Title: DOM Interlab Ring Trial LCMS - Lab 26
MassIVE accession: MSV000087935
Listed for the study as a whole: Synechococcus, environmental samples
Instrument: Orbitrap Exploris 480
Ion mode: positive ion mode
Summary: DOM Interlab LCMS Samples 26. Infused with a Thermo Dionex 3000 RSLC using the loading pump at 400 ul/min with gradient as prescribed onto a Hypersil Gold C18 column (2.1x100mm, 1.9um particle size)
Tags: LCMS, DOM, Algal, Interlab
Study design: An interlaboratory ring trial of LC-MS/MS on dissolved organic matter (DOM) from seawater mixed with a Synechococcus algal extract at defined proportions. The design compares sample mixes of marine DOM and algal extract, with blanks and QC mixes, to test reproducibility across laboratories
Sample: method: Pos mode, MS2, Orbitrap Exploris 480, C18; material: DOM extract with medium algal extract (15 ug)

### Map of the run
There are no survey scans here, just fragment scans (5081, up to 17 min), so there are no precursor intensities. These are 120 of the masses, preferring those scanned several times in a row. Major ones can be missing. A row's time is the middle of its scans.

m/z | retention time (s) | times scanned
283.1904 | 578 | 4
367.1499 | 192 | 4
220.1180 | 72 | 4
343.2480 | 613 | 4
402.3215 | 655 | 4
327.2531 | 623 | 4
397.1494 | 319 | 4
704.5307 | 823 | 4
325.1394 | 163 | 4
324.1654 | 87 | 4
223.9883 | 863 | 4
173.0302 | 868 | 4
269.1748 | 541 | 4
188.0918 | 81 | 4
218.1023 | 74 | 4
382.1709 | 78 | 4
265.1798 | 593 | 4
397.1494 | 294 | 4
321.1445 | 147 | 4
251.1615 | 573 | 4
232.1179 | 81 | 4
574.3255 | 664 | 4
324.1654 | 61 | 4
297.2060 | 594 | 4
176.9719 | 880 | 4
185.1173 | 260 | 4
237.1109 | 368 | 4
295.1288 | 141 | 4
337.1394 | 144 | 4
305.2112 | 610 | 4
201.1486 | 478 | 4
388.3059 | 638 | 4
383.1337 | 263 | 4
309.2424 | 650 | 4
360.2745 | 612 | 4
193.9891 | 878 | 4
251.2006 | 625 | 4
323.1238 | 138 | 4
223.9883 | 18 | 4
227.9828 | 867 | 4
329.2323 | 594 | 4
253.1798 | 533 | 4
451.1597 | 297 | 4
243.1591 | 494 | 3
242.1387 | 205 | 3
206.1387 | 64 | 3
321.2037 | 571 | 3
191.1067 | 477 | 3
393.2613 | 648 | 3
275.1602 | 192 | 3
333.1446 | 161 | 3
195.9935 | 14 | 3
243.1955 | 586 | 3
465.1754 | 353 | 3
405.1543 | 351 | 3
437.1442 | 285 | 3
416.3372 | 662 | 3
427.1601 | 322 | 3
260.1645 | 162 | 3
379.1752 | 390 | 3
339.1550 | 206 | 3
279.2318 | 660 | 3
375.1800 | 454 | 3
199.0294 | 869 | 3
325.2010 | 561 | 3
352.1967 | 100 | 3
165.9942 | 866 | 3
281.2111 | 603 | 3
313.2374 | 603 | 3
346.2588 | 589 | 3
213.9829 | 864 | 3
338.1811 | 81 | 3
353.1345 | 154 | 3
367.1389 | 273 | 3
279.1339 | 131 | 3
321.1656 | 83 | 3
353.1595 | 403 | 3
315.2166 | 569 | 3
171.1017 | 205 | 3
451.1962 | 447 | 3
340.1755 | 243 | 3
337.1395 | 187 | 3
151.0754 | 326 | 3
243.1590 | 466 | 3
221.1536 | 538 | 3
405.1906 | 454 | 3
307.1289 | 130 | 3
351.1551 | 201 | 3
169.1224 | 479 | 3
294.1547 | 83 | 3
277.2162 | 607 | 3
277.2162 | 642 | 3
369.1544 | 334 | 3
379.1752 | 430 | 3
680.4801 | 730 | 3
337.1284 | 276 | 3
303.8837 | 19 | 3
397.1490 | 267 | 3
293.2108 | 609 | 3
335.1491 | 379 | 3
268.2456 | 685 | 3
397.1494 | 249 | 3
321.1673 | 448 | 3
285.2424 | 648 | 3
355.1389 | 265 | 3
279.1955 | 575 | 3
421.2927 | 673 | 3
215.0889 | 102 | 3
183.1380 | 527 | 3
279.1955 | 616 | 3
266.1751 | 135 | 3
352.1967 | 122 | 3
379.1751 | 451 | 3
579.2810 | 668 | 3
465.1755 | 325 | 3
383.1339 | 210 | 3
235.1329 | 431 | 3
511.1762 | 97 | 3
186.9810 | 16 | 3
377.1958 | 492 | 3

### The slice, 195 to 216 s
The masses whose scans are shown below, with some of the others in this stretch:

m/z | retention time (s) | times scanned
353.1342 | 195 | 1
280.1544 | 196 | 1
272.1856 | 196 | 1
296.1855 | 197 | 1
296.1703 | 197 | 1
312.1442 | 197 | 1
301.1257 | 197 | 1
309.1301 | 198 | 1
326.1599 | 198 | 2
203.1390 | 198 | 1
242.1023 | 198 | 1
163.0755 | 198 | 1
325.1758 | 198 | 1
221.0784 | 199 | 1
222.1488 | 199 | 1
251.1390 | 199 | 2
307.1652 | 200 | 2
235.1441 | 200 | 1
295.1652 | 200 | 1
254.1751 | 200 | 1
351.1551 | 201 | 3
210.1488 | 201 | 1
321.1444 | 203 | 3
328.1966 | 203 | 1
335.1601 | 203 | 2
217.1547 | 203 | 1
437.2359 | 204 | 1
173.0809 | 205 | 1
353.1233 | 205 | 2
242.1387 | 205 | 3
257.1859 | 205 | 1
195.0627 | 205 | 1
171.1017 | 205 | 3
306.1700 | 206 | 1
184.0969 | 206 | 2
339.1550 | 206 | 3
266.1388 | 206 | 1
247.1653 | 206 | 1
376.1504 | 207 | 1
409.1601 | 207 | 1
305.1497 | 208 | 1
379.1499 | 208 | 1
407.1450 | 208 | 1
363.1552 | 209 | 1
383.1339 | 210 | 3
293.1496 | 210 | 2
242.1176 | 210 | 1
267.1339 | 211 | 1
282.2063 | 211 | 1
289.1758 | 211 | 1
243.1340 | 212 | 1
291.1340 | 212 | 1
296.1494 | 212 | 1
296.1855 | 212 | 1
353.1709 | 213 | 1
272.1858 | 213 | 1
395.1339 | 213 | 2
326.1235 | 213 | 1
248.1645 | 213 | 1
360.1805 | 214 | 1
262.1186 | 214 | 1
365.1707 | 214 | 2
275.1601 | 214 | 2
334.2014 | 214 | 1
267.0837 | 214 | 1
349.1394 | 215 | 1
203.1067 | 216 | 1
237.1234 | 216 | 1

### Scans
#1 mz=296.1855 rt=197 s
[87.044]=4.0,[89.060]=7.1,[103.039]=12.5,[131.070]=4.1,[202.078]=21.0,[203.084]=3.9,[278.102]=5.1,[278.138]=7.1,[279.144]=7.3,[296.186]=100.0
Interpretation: Ion C16H26NO4+, likely [M+H]+ of C16H25NO4; structure open.

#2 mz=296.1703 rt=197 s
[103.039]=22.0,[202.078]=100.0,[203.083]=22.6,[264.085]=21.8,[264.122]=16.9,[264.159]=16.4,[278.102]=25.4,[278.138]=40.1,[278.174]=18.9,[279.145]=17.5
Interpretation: Best ion formula, uncertain: C12H26NO7+. A better scan would help confirm this.

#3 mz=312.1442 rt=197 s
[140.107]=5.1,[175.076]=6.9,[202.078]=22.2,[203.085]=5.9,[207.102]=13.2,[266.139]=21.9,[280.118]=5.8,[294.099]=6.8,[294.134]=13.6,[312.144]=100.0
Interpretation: Ion C15H22NO6+, likely [M+H]+ of C15H21NO6; structure open.
Peak assignments:
140.107 C8H14NO+
175.076 C11H11O2+
207.102 C12H15O3+
266.139 C14H20NO4+
280.118 C14H18NO5+
294.134 C15H20NO5+
312.144 C15H22NO6+ (precursor)
Candidates for C15H21NO6 [M+H]+, with the chance of each:
0.21 Domoic acid, CC(=CC=CC(C)C(=O)O)C1CNC(C(=O)O)C1CC(=O)O
0.79 none of these

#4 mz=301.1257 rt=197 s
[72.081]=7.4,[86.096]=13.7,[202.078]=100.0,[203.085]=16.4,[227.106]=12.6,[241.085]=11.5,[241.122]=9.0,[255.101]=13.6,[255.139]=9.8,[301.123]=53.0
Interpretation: Reads as calcium adduct ion (CaC12H25N2O2S+).

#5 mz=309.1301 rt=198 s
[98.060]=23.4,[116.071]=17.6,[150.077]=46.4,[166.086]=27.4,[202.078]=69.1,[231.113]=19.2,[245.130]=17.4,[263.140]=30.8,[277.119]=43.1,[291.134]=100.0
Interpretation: Low-mass fragments fit 150.077 C6H8N5+, 116.071 C5H10NO2+, 98.060 C5H8NO+.

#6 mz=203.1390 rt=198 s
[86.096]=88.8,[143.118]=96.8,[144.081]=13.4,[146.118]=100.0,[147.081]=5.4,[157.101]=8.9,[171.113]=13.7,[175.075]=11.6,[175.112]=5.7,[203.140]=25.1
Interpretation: Tentatively methyl (2S)-2-[(2-aminoacetyl)amino]-4-methylpentanoate, COC(=O)C(CC(C)C)NC(=O)CN or a related isomer (C9H18N2O3, [M+H]+). Class: Carboxylic acids and derivatives.
Peak assignments:
86.096 C5H12N+
143.118 C7H15N2O+
146.118 C7H16NO2+
171.113 C8H15N2O2+
203.140 C9H19N2O3+ (precursor)

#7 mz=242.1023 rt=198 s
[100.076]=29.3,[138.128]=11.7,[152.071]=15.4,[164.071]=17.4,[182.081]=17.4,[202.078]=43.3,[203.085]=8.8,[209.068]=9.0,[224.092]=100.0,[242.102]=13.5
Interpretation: Ion C11H16NO5+, likely [M+H]+ of C11H15NO5; structure open.
Peak assignments:
100.076 C5H10NO+
152.071 C8H10NO2+
164.071 C9H10NO2+
182.081 C9H12NO3+
224.092 C11H14NO4+
242.102 C11H16NO5+ (precursor)

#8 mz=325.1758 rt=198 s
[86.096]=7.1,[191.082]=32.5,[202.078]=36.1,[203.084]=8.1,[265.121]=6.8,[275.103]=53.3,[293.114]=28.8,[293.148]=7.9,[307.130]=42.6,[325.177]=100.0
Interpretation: Reads as calcium adduct ion (CaC10H29N4O5+).

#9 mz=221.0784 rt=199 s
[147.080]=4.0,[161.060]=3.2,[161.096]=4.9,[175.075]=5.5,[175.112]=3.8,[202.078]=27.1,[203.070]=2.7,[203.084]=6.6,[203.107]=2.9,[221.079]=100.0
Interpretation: Ion formula C10H14NaO4+; adduct and structure open. This ion alone may not settle the call.

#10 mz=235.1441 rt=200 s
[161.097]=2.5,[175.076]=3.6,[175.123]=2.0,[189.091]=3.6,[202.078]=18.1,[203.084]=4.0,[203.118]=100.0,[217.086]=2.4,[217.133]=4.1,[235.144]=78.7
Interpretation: Ion C13H19N2O2+, likely [M+H]+ of C13H18N2O2; structure open.
Peak assignments:
203.118 C12H15N2O+
217.133 C13H17N2O+
235.144 C13H19N2O2+ (precursor)

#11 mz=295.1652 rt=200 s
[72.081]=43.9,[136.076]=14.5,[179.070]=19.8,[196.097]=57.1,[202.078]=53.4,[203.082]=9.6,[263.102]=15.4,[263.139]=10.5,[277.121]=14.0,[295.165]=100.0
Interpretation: Tentatively COC(=O)C(Cc1ccc(O)cc1)NC(=O)C(N)C(C)C or a related isomer (C15H22N2O4, [M+H]+). Class: Carboxylic acids and derivatives.
Peak assignments:
72.081 C4H10N+
136.076 C8H10NO+
179.070 C10H11O3+
196.097 C10H14NO3+
263.139 C14H19N2O3+
295.165 C15H23N2O4+ (precursor)
Candidates for C15H22N2O4 [M+H]+, with the chance of each:
0.11 COC(=O)C(Cc1ccc(O)cc1)NC(=O)C(N)C(C)C
0.89 none of these

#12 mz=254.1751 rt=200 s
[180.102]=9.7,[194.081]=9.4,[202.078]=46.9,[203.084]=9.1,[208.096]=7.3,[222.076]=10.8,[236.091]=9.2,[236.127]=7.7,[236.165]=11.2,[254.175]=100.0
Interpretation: Best ion formula, uncertain: C14H24NO3+.

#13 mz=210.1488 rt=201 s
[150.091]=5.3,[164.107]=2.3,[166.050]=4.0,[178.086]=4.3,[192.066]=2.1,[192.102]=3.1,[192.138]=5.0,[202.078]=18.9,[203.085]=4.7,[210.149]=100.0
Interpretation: Best ion formula, uncertain: C12H20NO2+.

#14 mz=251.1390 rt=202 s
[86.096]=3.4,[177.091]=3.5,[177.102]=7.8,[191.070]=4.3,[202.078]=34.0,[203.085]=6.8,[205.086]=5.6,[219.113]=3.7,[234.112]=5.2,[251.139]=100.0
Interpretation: Ion formula C13H19N2O3+; adduct and structure open. A better scan would help confirm this.

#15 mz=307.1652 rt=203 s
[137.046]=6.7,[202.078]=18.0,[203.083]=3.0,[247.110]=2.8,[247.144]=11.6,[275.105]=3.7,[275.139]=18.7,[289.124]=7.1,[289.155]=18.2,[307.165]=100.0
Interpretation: Reads as calcium adduct ion (CaC10H27N4O4+).

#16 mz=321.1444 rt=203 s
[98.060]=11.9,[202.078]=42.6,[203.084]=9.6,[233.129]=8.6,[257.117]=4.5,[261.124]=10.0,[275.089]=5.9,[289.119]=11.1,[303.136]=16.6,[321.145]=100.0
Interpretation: Ion formula C16H21N2O5+; adduct and structure open. A better scan would help confirm this.

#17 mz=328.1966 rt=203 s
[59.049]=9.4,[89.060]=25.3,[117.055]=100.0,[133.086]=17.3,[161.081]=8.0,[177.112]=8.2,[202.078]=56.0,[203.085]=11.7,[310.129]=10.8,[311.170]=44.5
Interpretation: [M+NH4]+ of C13H26O8; best candidate, uncertain: COC(=O)COCCOCCOCCOCCOCCO.
Peak assignments:
59.049 C3H7O+
89.060 C4H9O2+
117.055 C5H9O3+
133.086 C6H13O3+
161.081 C7H13O4+
177.112 C8H17O4+
311.170 C13H27O8+
Candidates for C13H26O8 [M+NH4]+, with the chance of each:
0.68 COC(=O)COCCOCCOCCOCCOCCO
0.32 none of these

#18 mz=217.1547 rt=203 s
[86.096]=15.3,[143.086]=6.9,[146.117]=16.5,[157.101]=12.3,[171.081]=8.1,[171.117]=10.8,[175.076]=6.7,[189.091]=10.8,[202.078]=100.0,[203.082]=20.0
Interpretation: Best ion formula, uncertain: C10H21N2O3+. This spectrum alone may not be enough to confirm it.

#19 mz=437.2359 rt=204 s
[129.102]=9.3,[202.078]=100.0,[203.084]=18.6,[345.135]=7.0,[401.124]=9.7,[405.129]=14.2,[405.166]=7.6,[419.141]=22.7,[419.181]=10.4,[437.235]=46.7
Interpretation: Best ion formula, uncertain: C18H38NaO10+. This ion alone may not settle the call.

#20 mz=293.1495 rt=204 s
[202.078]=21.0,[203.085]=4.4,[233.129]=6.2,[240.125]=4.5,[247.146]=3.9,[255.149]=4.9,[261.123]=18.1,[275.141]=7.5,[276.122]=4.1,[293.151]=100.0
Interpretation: Precursor loses NH3 to 276.122, CH4O to 261.123, C2H4O2 to 233.129.

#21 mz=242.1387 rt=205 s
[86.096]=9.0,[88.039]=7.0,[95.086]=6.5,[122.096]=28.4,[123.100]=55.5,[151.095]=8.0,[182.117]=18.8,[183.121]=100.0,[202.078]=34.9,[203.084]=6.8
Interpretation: Best ion formula, uncertain: C12H20NO4+. Some main peaks are unassigned, so the spectrum may be mixed.

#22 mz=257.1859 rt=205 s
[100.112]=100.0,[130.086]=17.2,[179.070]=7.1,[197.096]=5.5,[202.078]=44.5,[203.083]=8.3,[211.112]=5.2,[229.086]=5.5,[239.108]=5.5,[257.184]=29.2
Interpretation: Ion C13H25N2O3+, likely [M+H]+ of C13H24N2O3; structure open. Class: Carboxylic acids and derivatives.
Peak assignments:
100.112 C6H14N+
130.086 C6H12NO2+
257.184 C13H25N2O3+ (precursor)

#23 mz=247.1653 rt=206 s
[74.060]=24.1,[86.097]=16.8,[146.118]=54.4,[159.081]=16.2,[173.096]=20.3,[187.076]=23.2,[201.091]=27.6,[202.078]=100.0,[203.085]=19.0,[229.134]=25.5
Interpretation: Best ion formula, uncertain: C11H23N2O4+. This spectrum alone may not be enough to confirm it.

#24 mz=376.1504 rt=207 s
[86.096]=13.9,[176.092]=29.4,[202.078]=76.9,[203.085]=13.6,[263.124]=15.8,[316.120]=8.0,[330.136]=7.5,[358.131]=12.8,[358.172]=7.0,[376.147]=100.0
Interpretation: Candidate ion formulas, none certain: C18H22N3O6+, score 0.75. If right, neutral C18H21N3O6, [M+H]+. Assuming C18H22N3O6+: fragments: 176.092 C7H14NO4+, 86.096 C5H12N+.

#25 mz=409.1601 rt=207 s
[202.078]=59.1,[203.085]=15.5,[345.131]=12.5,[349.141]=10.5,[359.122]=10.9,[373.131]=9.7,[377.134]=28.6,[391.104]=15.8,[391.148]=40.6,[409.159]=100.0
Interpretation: Precursor loses CH4O to 377.134.

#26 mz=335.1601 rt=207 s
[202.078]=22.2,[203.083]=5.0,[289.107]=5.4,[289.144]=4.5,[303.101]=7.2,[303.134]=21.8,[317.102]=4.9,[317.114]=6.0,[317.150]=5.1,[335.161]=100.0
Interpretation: Best ion formula, uncertain: C17H23N2O5+. This spectrum alone may not be enough to confirm it.
Peak assignments:
289.107 C16H17O5+
303.134 C16H19N2O4+
317.150 C17H21N2O4+
335.161 C17H23N2O5+ (precursor)

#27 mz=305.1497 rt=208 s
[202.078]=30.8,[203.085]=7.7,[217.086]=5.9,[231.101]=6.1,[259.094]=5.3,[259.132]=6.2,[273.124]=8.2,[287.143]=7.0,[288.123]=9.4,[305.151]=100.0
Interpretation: Best ion formula, uncertain: C16H21N2O4+.

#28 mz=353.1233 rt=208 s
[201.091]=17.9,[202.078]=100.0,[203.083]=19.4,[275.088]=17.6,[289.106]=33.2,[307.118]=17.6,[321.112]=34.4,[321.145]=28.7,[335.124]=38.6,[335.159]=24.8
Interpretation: Ion C17H21O8+, likely [M+H]+ of C17H20O8; structure open.
Peak assignments:
201.091 C13H13O2+
307.118 C16H19O6+

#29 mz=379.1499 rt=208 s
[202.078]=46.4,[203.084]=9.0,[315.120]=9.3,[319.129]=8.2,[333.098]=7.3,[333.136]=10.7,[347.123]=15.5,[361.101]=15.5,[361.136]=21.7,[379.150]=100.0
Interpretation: Reads as calcium adduct ion (CaC12H27N4O7+).

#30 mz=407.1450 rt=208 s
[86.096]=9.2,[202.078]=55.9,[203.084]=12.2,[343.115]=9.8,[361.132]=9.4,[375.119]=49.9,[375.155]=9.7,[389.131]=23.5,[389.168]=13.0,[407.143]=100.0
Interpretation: Precursor loses CH4O to 375.119. Low-mass fragments fit 86.096 C5H12N+. Commonly read as 86.096 (leucine or isoleucine immonium), though other structures fit.

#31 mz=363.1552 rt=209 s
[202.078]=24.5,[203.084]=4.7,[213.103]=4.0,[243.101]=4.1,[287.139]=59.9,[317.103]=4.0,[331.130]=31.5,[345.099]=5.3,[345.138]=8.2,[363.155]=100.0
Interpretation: Ion C18H23N2O6+, likely [M+H]+ of C18H22N2O6; structure open.
Peak assignments:
213.103 C13H13N2O+
243.101 C15H15O3+
287.139 C16H19N2O3+
317.103 C17H17O6+
331.130 C17H19N2O5+
363.155 C18H23N2O6+ (precursor)

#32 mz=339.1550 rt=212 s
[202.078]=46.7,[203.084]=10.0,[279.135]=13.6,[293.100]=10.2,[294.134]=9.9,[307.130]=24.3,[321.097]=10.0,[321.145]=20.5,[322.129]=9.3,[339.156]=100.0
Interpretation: Ion formula C16H23N2O6+; adduct and structure open. This ion alone may not settle the call.
Peak assignments:
294.134 C15H20NO5+
307.130 C15H19N2O5+
321.145 C16H21N2O5+
322.129 C16H20NO6+
339.156 C16H23N2O6+ (precursor)

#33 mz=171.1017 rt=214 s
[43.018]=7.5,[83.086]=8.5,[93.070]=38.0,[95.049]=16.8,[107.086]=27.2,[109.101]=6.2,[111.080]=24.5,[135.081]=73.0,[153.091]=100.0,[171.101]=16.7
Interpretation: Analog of Loliolide (CC1(C)CC(O)CC2(C)OC(=O)C=C12); mass difference -26.0157, -C2H2. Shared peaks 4, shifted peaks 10. Likely C9H14O3, observed as [M+H]+. The formula is firmer than the structure.
Peak assignments:
83.086 C6H11+
93.070 C7H9+
95.049 C6H7O+
107.086 C8H11+
109.101 C8H13+
111.080 C7H11O+
135.081 C9H11O+
153.091 C9H13O2+
171.101 C9H15O3+ (precursor)

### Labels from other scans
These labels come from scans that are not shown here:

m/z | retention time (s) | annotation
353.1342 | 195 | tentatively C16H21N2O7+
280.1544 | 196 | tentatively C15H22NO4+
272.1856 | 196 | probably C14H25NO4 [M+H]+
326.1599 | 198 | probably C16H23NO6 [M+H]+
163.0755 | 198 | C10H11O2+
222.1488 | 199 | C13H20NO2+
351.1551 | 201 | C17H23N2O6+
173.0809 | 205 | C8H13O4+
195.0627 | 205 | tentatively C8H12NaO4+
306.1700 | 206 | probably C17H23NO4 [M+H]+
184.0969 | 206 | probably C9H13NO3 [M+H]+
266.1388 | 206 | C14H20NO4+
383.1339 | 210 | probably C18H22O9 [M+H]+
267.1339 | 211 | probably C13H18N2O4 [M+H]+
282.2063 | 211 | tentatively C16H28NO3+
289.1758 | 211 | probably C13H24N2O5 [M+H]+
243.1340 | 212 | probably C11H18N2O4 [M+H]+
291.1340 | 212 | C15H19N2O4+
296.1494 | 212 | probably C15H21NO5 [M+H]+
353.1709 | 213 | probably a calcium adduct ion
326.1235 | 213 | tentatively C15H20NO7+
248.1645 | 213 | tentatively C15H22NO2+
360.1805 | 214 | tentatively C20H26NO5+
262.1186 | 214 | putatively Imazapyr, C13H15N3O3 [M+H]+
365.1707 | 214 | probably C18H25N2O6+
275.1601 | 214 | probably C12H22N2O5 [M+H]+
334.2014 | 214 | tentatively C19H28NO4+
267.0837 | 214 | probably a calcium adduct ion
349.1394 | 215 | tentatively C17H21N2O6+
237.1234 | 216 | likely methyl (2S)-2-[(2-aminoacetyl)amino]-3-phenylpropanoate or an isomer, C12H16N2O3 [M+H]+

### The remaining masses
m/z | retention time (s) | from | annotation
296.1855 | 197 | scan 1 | probably C16H25NO4 [M+H]+
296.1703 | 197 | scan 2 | tentatively C12H26NO7+
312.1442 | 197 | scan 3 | probably C15H21NO6 [M+H]+
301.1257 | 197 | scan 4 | probably a calcium adduct ion
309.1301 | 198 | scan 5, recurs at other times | unknown (perhaps background, or a peak's tail)
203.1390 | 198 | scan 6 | tentatively methyl (2S)-2-[(2-aminoacetyl)amino]-4-methylpentanoate or an isomer, C9H18N2O3 [M+H]+
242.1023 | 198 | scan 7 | probably C11H15NO5 [M+H]+
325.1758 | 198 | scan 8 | probably a calcium adduct ion
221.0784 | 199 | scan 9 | probably C10H14NaO4+
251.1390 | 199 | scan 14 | probably C13H19N2O3+
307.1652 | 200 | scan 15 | probably a calcium adduct ion
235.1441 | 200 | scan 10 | probably C13H18N2O2 [M+H]+
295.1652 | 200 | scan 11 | tentatively COC(=O)C(Cc1ccc(O)cc1)NC(=O)C(N)C(C)C or an isomer, C15H22N2O4 [M+H]+
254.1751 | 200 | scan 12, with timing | probably [M+H-H2O]+ of the molecule that gives 272.1856 (C14H25NO4)
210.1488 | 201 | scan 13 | tentatively C12H20NO2+
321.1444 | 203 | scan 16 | probably C16H21N2O5+
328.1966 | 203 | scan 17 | tentatively COC(=O)COCCOCCOCCOCCOCCO, C13H26O8 [M+NH4]+, usually a lab contaminant
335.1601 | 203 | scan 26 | tentatively C17H23N2O5+
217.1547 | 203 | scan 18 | tentatively C10H21N2O3+
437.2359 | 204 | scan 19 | tentatively C18H38NaO10+
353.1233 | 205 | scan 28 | probably C17H20O8 [M+H]+
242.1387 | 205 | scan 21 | tentatively C12H20NO4+ (the spectrum may be mixed)
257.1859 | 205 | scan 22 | probably C13H24N2O3 [M+H]+
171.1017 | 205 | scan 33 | probably C9H14O3 [M+H]+
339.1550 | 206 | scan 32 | probably C16H23N2O6+
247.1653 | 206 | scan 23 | tentatively C11H23N2O4+
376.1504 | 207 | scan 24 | unknown
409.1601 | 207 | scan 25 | unknown
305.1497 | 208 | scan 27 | tentatively C16H21N2O4+
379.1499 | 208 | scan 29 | probably a calcium adduct ion
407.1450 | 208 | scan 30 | unknown
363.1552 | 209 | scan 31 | probably C18H22N2O6 [M+H]+
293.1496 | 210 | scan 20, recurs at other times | unknown (perhaps background, or a peak's tail)
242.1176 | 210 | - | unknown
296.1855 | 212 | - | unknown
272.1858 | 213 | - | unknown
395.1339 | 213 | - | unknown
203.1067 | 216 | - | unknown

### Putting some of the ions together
- At 196 s, 2 masses probably come from one molecule, C14H25NO4: 272.1856 [M+H]+ and 254.1751 [M+H-H2O]+.